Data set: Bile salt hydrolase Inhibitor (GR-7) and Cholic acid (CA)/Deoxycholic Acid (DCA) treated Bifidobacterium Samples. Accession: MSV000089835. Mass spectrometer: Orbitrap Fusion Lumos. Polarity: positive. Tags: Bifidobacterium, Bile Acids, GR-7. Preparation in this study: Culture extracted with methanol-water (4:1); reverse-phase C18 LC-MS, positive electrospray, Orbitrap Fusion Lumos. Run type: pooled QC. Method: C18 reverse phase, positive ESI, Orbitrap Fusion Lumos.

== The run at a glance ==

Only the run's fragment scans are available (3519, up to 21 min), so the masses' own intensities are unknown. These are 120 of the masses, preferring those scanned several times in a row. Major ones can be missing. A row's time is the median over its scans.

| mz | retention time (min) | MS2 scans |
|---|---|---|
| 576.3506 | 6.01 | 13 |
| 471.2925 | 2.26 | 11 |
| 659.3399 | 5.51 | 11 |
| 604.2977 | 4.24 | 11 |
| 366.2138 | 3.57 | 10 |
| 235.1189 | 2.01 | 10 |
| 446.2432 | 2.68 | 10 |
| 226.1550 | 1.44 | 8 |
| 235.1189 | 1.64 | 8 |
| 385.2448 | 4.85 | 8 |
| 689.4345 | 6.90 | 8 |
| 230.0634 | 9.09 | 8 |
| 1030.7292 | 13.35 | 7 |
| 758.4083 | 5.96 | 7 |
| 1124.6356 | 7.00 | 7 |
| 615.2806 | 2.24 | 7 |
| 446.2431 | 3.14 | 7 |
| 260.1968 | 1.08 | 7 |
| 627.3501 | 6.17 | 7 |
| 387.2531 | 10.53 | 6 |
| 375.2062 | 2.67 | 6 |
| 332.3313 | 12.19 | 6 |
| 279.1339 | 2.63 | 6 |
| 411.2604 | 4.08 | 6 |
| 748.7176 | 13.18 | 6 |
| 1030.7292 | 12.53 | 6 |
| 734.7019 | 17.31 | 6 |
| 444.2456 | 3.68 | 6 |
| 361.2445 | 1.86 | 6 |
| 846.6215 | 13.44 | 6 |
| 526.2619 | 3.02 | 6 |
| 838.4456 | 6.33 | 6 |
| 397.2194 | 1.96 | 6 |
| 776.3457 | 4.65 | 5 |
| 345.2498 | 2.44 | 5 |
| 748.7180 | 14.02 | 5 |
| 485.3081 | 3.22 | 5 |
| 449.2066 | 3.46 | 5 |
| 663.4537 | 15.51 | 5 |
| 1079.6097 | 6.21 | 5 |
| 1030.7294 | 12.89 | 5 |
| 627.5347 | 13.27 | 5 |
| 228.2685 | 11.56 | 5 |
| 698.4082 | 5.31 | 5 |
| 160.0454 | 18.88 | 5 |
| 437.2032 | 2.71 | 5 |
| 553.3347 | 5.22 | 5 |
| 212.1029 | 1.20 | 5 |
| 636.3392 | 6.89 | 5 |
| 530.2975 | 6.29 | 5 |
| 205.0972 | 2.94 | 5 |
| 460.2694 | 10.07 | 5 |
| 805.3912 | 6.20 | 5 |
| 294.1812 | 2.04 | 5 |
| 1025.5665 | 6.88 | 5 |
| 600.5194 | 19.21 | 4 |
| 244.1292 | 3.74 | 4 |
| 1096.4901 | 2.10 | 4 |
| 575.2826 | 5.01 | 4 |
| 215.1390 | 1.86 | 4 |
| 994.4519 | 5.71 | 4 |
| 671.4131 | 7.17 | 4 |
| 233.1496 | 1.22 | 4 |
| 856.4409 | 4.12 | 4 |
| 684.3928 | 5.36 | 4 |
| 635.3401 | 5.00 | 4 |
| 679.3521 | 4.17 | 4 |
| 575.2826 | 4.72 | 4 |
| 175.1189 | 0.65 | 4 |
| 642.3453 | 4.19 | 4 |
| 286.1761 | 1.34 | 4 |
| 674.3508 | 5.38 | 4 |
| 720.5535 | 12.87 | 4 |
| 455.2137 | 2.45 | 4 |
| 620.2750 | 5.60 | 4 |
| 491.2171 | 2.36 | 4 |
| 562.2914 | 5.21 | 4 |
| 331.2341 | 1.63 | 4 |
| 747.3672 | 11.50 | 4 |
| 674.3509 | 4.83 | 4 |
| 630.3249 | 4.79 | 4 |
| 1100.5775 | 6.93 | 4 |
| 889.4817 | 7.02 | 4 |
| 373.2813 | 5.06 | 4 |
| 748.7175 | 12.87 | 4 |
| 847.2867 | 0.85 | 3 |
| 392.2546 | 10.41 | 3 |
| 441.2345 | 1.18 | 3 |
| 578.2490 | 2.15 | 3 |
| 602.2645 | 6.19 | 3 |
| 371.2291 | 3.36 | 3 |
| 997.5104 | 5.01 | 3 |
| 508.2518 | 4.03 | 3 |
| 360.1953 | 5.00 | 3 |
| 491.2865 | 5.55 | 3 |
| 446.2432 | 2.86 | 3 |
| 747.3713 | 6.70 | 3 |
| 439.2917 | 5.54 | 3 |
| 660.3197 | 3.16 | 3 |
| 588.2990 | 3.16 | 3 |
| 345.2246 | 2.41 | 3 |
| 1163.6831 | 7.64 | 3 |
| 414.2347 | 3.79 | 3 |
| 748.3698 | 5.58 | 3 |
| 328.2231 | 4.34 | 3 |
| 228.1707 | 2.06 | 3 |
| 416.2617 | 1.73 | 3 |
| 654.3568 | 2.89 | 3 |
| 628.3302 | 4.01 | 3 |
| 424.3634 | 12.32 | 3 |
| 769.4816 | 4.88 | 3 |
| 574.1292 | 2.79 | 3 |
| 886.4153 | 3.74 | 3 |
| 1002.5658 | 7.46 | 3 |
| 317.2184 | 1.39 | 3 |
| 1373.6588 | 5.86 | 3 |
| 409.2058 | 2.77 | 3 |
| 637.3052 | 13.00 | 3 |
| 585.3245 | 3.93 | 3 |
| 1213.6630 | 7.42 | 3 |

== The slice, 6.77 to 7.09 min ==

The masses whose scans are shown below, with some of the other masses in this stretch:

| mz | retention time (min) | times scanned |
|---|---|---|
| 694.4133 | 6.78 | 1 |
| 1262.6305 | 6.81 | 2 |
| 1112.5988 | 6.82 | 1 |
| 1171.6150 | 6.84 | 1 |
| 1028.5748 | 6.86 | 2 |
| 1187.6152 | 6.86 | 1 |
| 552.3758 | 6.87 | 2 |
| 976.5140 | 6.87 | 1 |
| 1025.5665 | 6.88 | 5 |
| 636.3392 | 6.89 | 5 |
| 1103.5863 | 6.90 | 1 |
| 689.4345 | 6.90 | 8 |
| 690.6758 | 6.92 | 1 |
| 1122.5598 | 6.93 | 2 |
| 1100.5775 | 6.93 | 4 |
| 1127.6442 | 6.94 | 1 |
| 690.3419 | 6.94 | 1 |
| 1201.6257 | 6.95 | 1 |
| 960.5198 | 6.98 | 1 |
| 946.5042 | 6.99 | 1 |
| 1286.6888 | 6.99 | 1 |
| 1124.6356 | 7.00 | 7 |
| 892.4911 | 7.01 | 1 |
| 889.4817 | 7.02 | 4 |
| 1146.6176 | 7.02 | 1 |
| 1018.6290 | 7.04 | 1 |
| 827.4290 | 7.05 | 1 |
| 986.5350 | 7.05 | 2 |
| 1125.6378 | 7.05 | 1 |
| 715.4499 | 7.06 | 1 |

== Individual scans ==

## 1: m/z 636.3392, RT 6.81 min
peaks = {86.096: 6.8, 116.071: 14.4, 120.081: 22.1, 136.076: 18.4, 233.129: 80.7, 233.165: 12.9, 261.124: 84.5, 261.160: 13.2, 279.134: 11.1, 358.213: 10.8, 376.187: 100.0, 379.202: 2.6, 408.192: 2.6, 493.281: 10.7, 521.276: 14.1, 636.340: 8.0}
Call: Ion C34H46N5O7+, likely [M+H]+ of C34H45N5O7; structure open. Estimated probability 1.00.
Peak formulas, by exact mass: 636.340 C34H46N5O7+ precursor | 521.276 C29H37N4O5+ | 493.281 C28H37N4O4+ | 376.187 C19H26N3O5+ | 358.213 C20H28N3O3+ | 279.134 C14H19N2O4+ | 261.160 C15H21N2O2+ | 261.124 C14H17N2O3+ | 233.165 C14H21N2O+ | 233.129 C13H17N2O2+ | 136.076 C8H10NO+ | 120.081 C8H10N+ | 116.071 C5H10NO2+ | 86.096 C5H12N+
Chance of each structure for C34H45N5O7 [M+H]+: CC(C)CC(NC(=O)C(N)Cc1ccccc1)C(=O)N1CCCC1C(=O)NC(Cc1ccc(O)cc1)C(=O)N1CCCC1C(=O)O (in silico), p=6% | CCC(C)C(NC(=O)C(N)Cc1ccccc1)C(=O)N1CCCC1C(=O)NC(Cc1ccc(O)cc1)C(=O)N1CCCC1C(=O)O (in silico), p=5% | something else, p=89%

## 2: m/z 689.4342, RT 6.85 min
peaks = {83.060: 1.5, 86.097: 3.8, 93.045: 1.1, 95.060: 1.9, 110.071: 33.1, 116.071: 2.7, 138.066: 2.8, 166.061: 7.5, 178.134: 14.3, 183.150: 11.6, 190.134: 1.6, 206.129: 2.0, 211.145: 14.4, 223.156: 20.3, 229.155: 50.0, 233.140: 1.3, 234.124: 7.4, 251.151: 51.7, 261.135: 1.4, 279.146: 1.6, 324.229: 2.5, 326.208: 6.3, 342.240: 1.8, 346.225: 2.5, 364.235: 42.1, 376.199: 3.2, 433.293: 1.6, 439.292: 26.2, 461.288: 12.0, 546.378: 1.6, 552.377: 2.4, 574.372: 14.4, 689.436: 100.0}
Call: Tentatively CC(C)CC(N)C(=O)NC(Cc1cnc[nH]1)C(=O)NC(CC(C)C)C(=O)N1CCCC1C(=O)NC(CC(C)C)C(=O)N1CCCC1C(=O)O or a related isomer (C34H56N8O7, [M+H]+). Estimated probability 0.52. Likely class: Polypeptides.
Peak formulas, by exact mass: 689.436 C34H57N8O7+ precursor | 324.229 C17H30N3O3+ | 251.151 C12H19N4O2+ | 234.124 C12H16N3O2+ | 229.155 C11H21N2O3+ | 223.156 C11H19N4O+ | 211.145 C11H19N2O2+ | 183.150 C10H19N2O+ | 178.134 C10H16N3+ | 166.061 C7H8N3O2+ | 138.066 C6H8N3O+ | 116.071 C5H10NO2+ | 110.071 C5H8N3+ | 86.097 C5H12N+
Chance of each structure for C34H56N8O7 [M+H]+: CC(C)CC(N)C(=O)NC(Cc1cnc[nH]1)C(=O)NC(CC(C)C)C(=O)N1CCCC1C(=O)NC(CC(C)C)C(=O)N1CCCC1C(=O)O, p=37% | something else, p=63%

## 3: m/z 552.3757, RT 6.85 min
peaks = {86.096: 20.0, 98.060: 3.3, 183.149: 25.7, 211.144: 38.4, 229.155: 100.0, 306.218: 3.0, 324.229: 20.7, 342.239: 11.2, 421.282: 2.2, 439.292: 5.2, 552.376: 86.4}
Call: Ion C28H50N5O6+, likely [M+H]+ of C28H49N5O6; structure open. Estimated probability 1.00. Likely class: Carboxylic acids and derivatives.
Peak formulas, by exact mass: 552.376 C28H50N5O6+ precursor | 439.292 C22H39N4O5+ | 342.239 C17H32N3O4+ | 324.229 C17H30N3O3+ | 229.155 C11H21N2O3+ | 211.144 C11H19N2O2+ | 183.149 C10H19N2O+ | 86.096 C5H12N+
Chance of each structure for C28H49N5O6 [M+H]+: CC(C)CC(N)C(=O)N1CCCC1C(=O)NC(CC(C)C)C(=O)N1CCCC1C(=O)NC(CC(C)C)C(=O)O, p=33% | CCC(C)C(N)C(=O)N1CCCC1C(=O)NC(C(=O)N1CCCC1C(=O)NC(C(=O)O)C(C)CC)C(C)CC (in silico), p=10% | something else, p=57%

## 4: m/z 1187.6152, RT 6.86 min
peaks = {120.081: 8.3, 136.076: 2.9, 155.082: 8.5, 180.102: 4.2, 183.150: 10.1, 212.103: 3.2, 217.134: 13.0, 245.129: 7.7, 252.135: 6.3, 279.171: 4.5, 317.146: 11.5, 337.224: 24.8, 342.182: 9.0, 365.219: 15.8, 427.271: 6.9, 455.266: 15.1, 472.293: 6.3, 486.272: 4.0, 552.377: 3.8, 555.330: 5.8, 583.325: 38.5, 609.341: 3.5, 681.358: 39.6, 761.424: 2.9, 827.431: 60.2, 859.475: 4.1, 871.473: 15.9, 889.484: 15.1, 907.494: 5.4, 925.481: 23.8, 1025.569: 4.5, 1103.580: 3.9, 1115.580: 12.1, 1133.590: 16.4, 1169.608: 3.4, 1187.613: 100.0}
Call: Fragments with one fitting formula: 155.082 C7H11N2O2+, 120.081 C8H10N+.

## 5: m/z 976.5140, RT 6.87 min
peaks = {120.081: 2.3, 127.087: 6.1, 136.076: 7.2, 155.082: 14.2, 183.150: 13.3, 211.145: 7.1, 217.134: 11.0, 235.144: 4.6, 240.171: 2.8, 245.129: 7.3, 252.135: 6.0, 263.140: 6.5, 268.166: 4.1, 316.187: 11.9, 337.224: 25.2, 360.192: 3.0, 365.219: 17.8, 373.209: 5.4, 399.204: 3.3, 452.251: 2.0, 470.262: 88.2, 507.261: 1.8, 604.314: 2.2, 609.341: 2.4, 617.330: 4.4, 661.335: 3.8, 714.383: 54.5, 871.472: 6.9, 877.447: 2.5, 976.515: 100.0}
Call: Ion C49H70N9O12+, likely [M+H]+ of C49H69N9O12; structure open. Estimated probability 0.81.
Peak formulas, by exact mass: 976.515 C49H70N9O12+ precursor | 373.209 C17H25N8O2+ | 365.219 C19H25N8+ | 337.224 C17H29N4O3+ | 268.166 C13H22N3O3+ | 263.140 C14H19N2O3+ | 252.135 C12H18N3O3+ | 245.129 C14H17N2O2+ | 235.144 C13H19N2O2+ | 217.134 C13H17N2O+ | 211.145 C11H19N2O2+ | 183.150 C10H19N2O+ | 155.082 C7H11N2O2+ | 136.076 C8H10NO+ | 127.087 C6H11N2O+

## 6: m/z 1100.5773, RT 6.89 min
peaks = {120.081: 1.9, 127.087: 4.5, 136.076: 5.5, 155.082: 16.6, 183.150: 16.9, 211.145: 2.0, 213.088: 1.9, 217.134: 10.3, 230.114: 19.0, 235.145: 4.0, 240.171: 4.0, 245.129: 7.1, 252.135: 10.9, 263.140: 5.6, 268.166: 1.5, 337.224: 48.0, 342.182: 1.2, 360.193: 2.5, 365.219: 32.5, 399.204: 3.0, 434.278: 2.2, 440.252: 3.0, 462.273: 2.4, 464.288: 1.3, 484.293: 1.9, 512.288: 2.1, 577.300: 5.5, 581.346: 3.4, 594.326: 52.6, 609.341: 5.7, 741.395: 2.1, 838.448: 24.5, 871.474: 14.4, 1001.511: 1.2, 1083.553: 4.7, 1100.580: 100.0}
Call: The ion is C55H78N11O13+. Estimated probability 0.98. Likely class: Carboxylic acids and derivatives.
Peak formulas, by exact mass: 1100.580 C55H78N11O13+ precursor | 512.288 C28H34N9O+ | 462.273 C24H32N9O+ | 440.252 C21H30N9O2+ | 434.278 C23H32N9+ | 399.204 C22H23N8+ | 365.219 C19H25N8+ | 360.193 C20H22N7+ | 337.224 C19H31NO4+• | 263.140 C14H19N2O3+ | 252.135 C12H18N3O3+ | 245.129 C14H17N2O2+ | 240.171 C12H22N3O2+ | 235.145 C13H19N2O2+ | 217.134 C13H17N2O+ | 183.150 C10H19N2O+ | 155.082 C7H11N2O2+ | 136.076 C8H10NO+ | 127.087 C6H11N2O+

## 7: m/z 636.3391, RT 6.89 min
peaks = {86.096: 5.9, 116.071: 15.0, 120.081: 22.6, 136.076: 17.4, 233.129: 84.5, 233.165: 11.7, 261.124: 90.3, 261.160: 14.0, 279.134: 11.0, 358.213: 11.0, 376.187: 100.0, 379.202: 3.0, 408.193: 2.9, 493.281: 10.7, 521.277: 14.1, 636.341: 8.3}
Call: Ion C34H46N5O7+, likely [M+H]+ of C34H45N5O7; structure open. Estimated probability 1.00.
Peak formulas, by exact mass: 636.341 C34H46N5O7+ precursor | 493.281 C28H37N4O4+ | 376.187 C19H26N3O5+ | 358.213 C20H28N3O3+ | 279.134 C14H19N2O4+ | 261.160 C15H21N2O2+ | 261.124 C14H17N2O3+ | 233.165 C14H21N2O+ | 233.129 C13H17N2O2+ | 136.076 C8H10NO+ | 120.081 C8H10N+ | 116.071 C5H10NO2+ | 86.096 C5H12N+
Chance of each structure for C34H45N5O7 [M+H]+: CC(C)CC(NC(=O)C(N)Cc1ccccc1)C(=O)N1CCCC1C(=O)NC(Cc1ccc(O)cc1)C(=O)N1CCCC1C(=O)O (in silico), p=6% | CCC(C)C(NC(=O)C(N)Cc1ccccc1)C(=O)N1CCCC1C(=O)NC(Cc1ccc(O)cc1)C(=O)N1CCCC1C(=O)O (in silico), p=5% | something else, p=89%

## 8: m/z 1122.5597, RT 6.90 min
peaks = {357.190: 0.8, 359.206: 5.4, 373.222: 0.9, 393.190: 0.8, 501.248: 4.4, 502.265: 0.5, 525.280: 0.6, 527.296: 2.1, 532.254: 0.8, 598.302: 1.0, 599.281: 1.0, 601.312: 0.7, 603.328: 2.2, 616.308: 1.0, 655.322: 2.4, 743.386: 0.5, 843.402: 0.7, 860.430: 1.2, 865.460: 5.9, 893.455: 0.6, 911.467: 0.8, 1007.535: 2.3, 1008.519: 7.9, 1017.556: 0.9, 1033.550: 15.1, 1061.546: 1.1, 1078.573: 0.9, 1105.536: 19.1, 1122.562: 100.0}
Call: Ion C55H77N11NaO13+, likely [M+Na]+ of C55H77N11O13; structure open. Another ion of the same compound would help confirm this. Estimated probability 0.73.
Peak formulas, by exact mass: 1122.562 C55H77N11NaO13+ precursor | 1008.519 C53H70N9O11+ | 1007.535 C53H71N10O10+

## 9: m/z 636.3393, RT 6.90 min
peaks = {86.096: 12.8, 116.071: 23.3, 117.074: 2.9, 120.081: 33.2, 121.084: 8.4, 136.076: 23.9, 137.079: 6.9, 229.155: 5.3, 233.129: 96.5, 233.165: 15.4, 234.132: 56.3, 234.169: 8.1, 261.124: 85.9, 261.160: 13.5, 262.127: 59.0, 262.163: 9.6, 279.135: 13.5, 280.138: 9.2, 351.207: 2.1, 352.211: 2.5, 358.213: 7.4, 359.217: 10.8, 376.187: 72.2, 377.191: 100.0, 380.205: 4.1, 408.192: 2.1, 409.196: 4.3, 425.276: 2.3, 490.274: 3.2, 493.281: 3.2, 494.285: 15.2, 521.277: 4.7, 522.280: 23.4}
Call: Ion C34H46N5O7+, likely [M+H]+ of C34H45N5O7; structure open. Estimated probability 1.00.
Peak formulas, by exact mass: 494.285 C25H40N3O7+ | 409.196 C20H29N2O7+ | 377.191 C14H27N5O7+• | 359.217 C17H31N2O6+ | 279.135 C14H19N2O4+ | 261.160 C15H21N2O2+ | 261.124 C14H17N2O3+ | 233.165 C14H21N2O+ | 233.129 C13H17N2O2+ | 229.155 C11H21N2O3+ | 136.076 C8H10NO+ | 120.081 C8H10N+ | 116.071 C5H10NO2+ | 86.096 C5H12N+

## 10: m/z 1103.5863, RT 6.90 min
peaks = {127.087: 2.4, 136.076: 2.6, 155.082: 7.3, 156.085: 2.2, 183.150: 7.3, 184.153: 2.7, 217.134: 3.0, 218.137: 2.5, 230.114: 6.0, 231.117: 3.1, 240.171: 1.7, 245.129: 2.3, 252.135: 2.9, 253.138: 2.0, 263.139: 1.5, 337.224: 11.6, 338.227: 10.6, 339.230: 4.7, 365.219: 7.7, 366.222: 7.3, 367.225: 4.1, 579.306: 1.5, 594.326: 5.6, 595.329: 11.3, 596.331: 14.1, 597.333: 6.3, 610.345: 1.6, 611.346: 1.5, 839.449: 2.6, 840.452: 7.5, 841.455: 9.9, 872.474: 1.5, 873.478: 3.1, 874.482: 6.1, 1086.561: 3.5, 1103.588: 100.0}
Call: Mass differences fit NH3 to 1086.561. Fragments with one fitting formula: 155.082 C7H11N2O2+, 136.076 C8H10NO+, 127.087 C6H11N2O+. Possible markers: 136.076 (tyrosine immonium).

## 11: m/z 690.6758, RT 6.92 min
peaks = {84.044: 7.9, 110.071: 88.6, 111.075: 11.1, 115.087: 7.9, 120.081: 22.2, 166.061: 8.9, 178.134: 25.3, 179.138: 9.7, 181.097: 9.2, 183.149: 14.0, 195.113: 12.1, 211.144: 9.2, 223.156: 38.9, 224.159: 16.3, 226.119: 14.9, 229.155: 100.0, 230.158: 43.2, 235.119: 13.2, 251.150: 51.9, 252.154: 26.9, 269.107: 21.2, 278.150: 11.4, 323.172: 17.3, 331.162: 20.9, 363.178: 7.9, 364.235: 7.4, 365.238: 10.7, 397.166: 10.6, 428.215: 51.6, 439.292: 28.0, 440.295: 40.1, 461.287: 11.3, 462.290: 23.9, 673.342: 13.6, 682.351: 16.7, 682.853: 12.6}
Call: Fragments with one fitting formula: 120.081 C8H10N+, 115.087 C5H11N2O+, 110.071 C5H8N3+, 84.044 C4H6NO+. Possible markers: 120.081 (phenylalanine immonium), 110.071 (histidine immonium).

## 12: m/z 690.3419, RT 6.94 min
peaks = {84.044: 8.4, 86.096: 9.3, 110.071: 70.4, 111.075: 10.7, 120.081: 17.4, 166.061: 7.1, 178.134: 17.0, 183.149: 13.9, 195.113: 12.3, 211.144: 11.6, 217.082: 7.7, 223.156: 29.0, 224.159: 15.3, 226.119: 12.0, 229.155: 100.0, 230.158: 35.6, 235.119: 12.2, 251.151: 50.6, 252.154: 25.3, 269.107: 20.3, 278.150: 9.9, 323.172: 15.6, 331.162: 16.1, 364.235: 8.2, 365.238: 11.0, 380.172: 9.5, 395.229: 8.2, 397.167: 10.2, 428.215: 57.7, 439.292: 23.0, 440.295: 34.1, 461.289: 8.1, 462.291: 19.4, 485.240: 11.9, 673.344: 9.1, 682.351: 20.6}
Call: Fragments with one fitting formula: 120.081 C8H10N+, 110.071 C5H8N3+, 86.096 C5H12N+, 84.044 C4H6NO+. Possible markers: 120.081 (phenylalanine immonium), 110.071 (histidine immonium).

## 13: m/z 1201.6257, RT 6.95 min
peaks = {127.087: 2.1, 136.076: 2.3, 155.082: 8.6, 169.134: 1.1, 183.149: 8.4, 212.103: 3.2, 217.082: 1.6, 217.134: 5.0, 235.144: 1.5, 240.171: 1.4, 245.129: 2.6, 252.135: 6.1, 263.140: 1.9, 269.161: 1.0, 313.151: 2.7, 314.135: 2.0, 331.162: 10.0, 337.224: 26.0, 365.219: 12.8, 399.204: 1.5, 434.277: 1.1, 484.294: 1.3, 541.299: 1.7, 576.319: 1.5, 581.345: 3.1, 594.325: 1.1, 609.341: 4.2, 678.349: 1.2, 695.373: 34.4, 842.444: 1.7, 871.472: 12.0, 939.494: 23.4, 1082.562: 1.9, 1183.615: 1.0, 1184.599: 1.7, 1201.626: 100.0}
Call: Ion C59H85N12O15+, likely [M+H]+ of C59H84N12O15; structure open. Estimated probability 0.75.
Peak formulas, by exact mass: 1201.626 C59H85N12O15+ precursor | 1184.599 C59H82N11O15+ (NH3 lost) | 399.204 C22H23N8+ | 337.224 C17H29N4O3+ | 314.135 C13H20N3O6+ | 313.151 C13H21N4O5+ | 263.140 C14H19N2O3+ | 252.135 C12H18N3O3+ | 245.129 C14H17N2O2+ | 240.171 C12H22N3O2+ | 235.144 C13H19N2O2+ | 217.134 C13H17N2O+ | 217.082 C8H13N2O5+ | 212.103 C9H14N3O3+ | 183.149 C10H19N2O+ | 155.082 C7H11N2O2+ | 136.076 C8H10NO+ | 127.087 C6H11N2O+

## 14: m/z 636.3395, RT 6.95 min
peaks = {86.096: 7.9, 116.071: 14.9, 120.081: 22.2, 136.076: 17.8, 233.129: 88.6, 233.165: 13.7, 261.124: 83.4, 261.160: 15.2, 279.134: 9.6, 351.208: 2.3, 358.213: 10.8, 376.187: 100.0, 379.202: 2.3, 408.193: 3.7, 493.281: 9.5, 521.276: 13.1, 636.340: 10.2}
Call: Ion C34H46N5O7+, likely [M+H]+ of C34H45N5O7; structure open. Estimated probability 1.00.
Peak formulas, by exact mass: 636.340 C34H46N5O7+ precursor | 521.276 C29H37N4O5+ | 493.281 C28H37N4O4+ | 358.213 C20H28N3O3+ | 279.134 C14H19N2O4+ | 261.160 C15H21N2O2+ | 261.124 C14H17N2O3+ | 233.165 C14H21N2O+ | 233.129 C13H17N2O2+ | 136.076 C8H10NO+ | 120.081 C8H10N+ | 116.071 C5H10NO2+ | 86.096 C5H12N+
Chance of each structure for C34H45N5O7 [M+H]+: CC(C)CC(NC(=O)C(N)Cc1ccccc1)C(=O)N1CCCC1C(=O)NC(Cc1ccc(O)cc1)C(=O)N1CCCC1C(=O)O (in silico), p=6% | CCC(C)C(NC(=O)C(N)Cc1ccccc1)C(=O)N1CCCC1C(=O)NC(Cc1ccc(O)cc1)C(=O)N1CCCC1C(=O)O (in silico), p=5% | something else, p=89%

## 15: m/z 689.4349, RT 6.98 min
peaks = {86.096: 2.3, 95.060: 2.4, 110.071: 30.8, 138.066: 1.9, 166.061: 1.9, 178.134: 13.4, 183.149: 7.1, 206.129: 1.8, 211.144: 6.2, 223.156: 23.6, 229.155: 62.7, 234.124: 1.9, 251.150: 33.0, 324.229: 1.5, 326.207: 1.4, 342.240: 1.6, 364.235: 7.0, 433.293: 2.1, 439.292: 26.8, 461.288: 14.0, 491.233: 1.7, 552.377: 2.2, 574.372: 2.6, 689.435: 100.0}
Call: Tentatively CC(C)CC(N)C(=O)NC(Cc1cnc[nH]1)C(=O)NC(CC(C)C)C(=O)N1CCCC1C(=O)NC(CC(C)C)C(=O)N1CCCC1C(=O)O or a related isomer (C34H56N8O7, [M+H]+). Estimated probability 0.52. Likely class: Polypeptides.
Peak formulas, by exact mass: 689.435 C34H57N8O7+ precursor | 574.372 C29H48N7O5+ | 461.288 C23H37N6O4+ | 364.235 C18H30N5O3+ | 251.150 C12H19N4O2+ | 229.155 C11H21N2O3+ | 223.156 C11H19N4O+ | 211.144 C11H19N2O2+ | 183.149 C10H19N2O+ | 178.134 C10H16N3+ | 110.071 C5H8N3+
Chance of each structure for C34H56N8O7 [M+H]+: CC(C)CC(N)C(=O)NC(Cc1cnc[nH]1)C(=O)NC(CC(C)C)C(=O)N1CCCC1C(=O)NC(CC(C)C)C(=O)N1CCCC1C(=O)O, p=37% | something else, p=63%

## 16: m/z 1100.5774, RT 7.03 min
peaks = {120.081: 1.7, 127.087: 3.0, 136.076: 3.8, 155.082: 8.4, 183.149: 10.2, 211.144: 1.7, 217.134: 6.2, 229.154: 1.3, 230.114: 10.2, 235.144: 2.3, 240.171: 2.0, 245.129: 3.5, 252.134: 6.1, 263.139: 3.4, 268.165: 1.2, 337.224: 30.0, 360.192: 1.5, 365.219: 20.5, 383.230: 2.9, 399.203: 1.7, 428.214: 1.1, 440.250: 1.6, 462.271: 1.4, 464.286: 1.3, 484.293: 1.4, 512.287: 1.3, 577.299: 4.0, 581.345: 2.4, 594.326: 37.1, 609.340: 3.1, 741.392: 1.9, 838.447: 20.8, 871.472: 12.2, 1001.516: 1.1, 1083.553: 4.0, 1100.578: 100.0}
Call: Appears at about the same time as scan 8, and the two masses fit one molecule, C55H77N11O13, as [M+Na]+ there and [M+H]+ here. So this ion is probably C55H78N11O13+.
Peak formulas, by exact mass: 1100.578 C55H78N11O13+ precursor | 1083.553 C55H75N10O13+ (NH3 lost) | 337.224 C17H29N4O3+ | 263.139 C14H19N2O3+ | 252.134 C12H18N3O3+ | 245.129 C14H17N2O2+ | 240.171 C12H22N3O2+ | 235.144 C13H19N2O2+ | 217.134 C13H17N2O+ | 211.144 C11H19N2O2+ | 183.149 C10H19N2O+ | 155.082 C7H11N2O2+ | 136.076 C8H10NO+ | 127.087 C6H11N2O+ | 120.081 C8H10N+

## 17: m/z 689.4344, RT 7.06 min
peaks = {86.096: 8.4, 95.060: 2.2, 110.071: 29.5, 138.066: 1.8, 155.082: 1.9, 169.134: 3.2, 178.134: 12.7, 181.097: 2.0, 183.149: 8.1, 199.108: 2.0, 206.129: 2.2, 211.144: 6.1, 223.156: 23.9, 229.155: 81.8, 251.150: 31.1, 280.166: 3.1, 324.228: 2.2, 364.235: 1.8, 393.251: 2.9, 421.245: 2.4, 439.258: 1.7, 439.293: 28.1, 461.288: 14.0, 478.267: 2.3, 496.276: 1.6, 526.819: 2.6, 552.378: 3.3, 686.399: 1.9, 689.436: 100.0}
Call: Tentatively CC(C)CC(N)C(=O)NC(Cc1cnc[nH]1)C(=O)NC(CC(C)C)C(=O)N1CCCC1C(=O)NC(CC(C)C)C(=O)N1CCCC1C(=O)O or a related isomer (C34H56N8O7, [M+H]+). Estimated probability 0.52. Likely class: Polypeptides.
Peak formulas, by exact mass: 689.436 C34H57N8O7+ precursor | 439.293 C23H35N8O+ | 251.150 C12H19N4O2+ | 229.155 C11H21N2O3+ | 223.156 C11H19N4O+ | 211.144 C11H19N2O2+ | 183.149 C10H19N2O+ | 178.134 C10H16N3+ | 110.071 C5H8N3+ | 86.096 C5H12N+
Chance of each structure for C34H56N8O7 [M+H]+: CC(C)CC(N)C(=O)NC(Cc1cnc[nH]1)C(=O)NC(CC(C)C)C(=O)N1CCCC1C(=O)NC(CC(C)C)C(=O)N1CCCC1C(=O)O, p=37% | something else, p=63%

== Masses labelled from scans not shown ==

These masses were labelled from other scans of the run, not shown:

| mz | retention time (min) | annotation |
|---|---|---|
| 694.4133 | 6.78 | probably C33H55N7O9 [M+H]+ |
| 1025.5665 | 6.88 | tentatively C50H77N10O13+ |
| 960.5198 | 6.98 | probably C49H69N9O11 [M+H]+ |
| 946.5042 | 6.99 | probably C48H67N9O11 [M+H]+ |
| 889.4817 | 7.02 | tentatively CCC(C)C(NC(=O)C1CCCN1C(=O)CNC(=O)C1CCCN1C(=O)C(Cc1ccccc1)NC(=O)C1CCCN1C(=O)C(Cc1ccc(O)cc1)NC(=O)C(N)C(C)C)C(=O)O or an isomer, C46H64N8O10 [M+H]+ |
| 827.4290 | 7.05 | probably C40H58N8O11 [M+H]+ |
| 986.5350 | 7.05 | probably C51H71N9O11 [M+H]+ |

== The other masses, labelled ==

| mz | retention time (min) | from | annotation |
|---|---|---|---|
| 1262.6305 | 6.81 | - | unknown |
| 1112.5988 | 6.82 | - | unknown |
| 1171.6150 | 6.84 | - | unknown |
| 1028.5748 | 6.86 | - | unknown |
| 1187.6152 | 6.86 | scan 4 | unknown |
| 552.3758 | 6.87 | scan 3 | probably C28H49N5O6 [M+H]+ |
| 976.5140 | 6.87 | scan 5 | probably C49H69N9O12 [M+H]+ |
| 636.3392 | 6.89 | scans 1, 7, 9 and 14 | probably C34H45N5O7 [M+H]+ |
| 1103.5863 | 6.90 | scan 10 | unknown |
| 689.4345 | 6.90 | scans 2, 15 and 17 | tentatively CC(C)CC(N)C(=O)NC(Cc1cnc[nH]1)C(=O)NC(CC(C)C)C(=O)N1CCCC1C(=O)NC(CC(C)C)C(=O)N1CCCC1C(=O)O or an isomer, C34H56N8O7 [M+H]+ |
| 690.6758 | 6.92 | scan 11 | unknown |
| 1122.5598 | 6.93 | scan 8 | probably C55H77N11O13 [M+Na]+ |
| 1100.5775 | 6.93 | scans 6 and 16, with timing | probably [M+H]+ of the molecule that gives 1122.5598 (C55H77N11O13) |
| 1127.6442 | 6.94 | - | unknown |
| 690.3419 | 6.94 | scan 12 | unknown |
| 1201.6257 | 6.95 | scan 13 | probably C59H84N12O15 [M+H]+ |
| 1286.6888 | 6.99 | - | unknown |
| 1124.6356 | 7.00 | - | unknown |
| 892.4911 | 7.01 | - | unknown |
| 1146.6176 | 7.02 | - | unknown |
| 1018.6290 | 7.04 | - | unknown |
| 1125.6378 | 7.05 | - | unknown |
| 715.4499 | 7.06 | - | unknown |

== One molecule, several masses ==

- At 6.93 min, 2 masses probably come from one molecule, C55H77N11O13: 1122.5598 [M+Na]+ and 1100.5775 [M+H]+.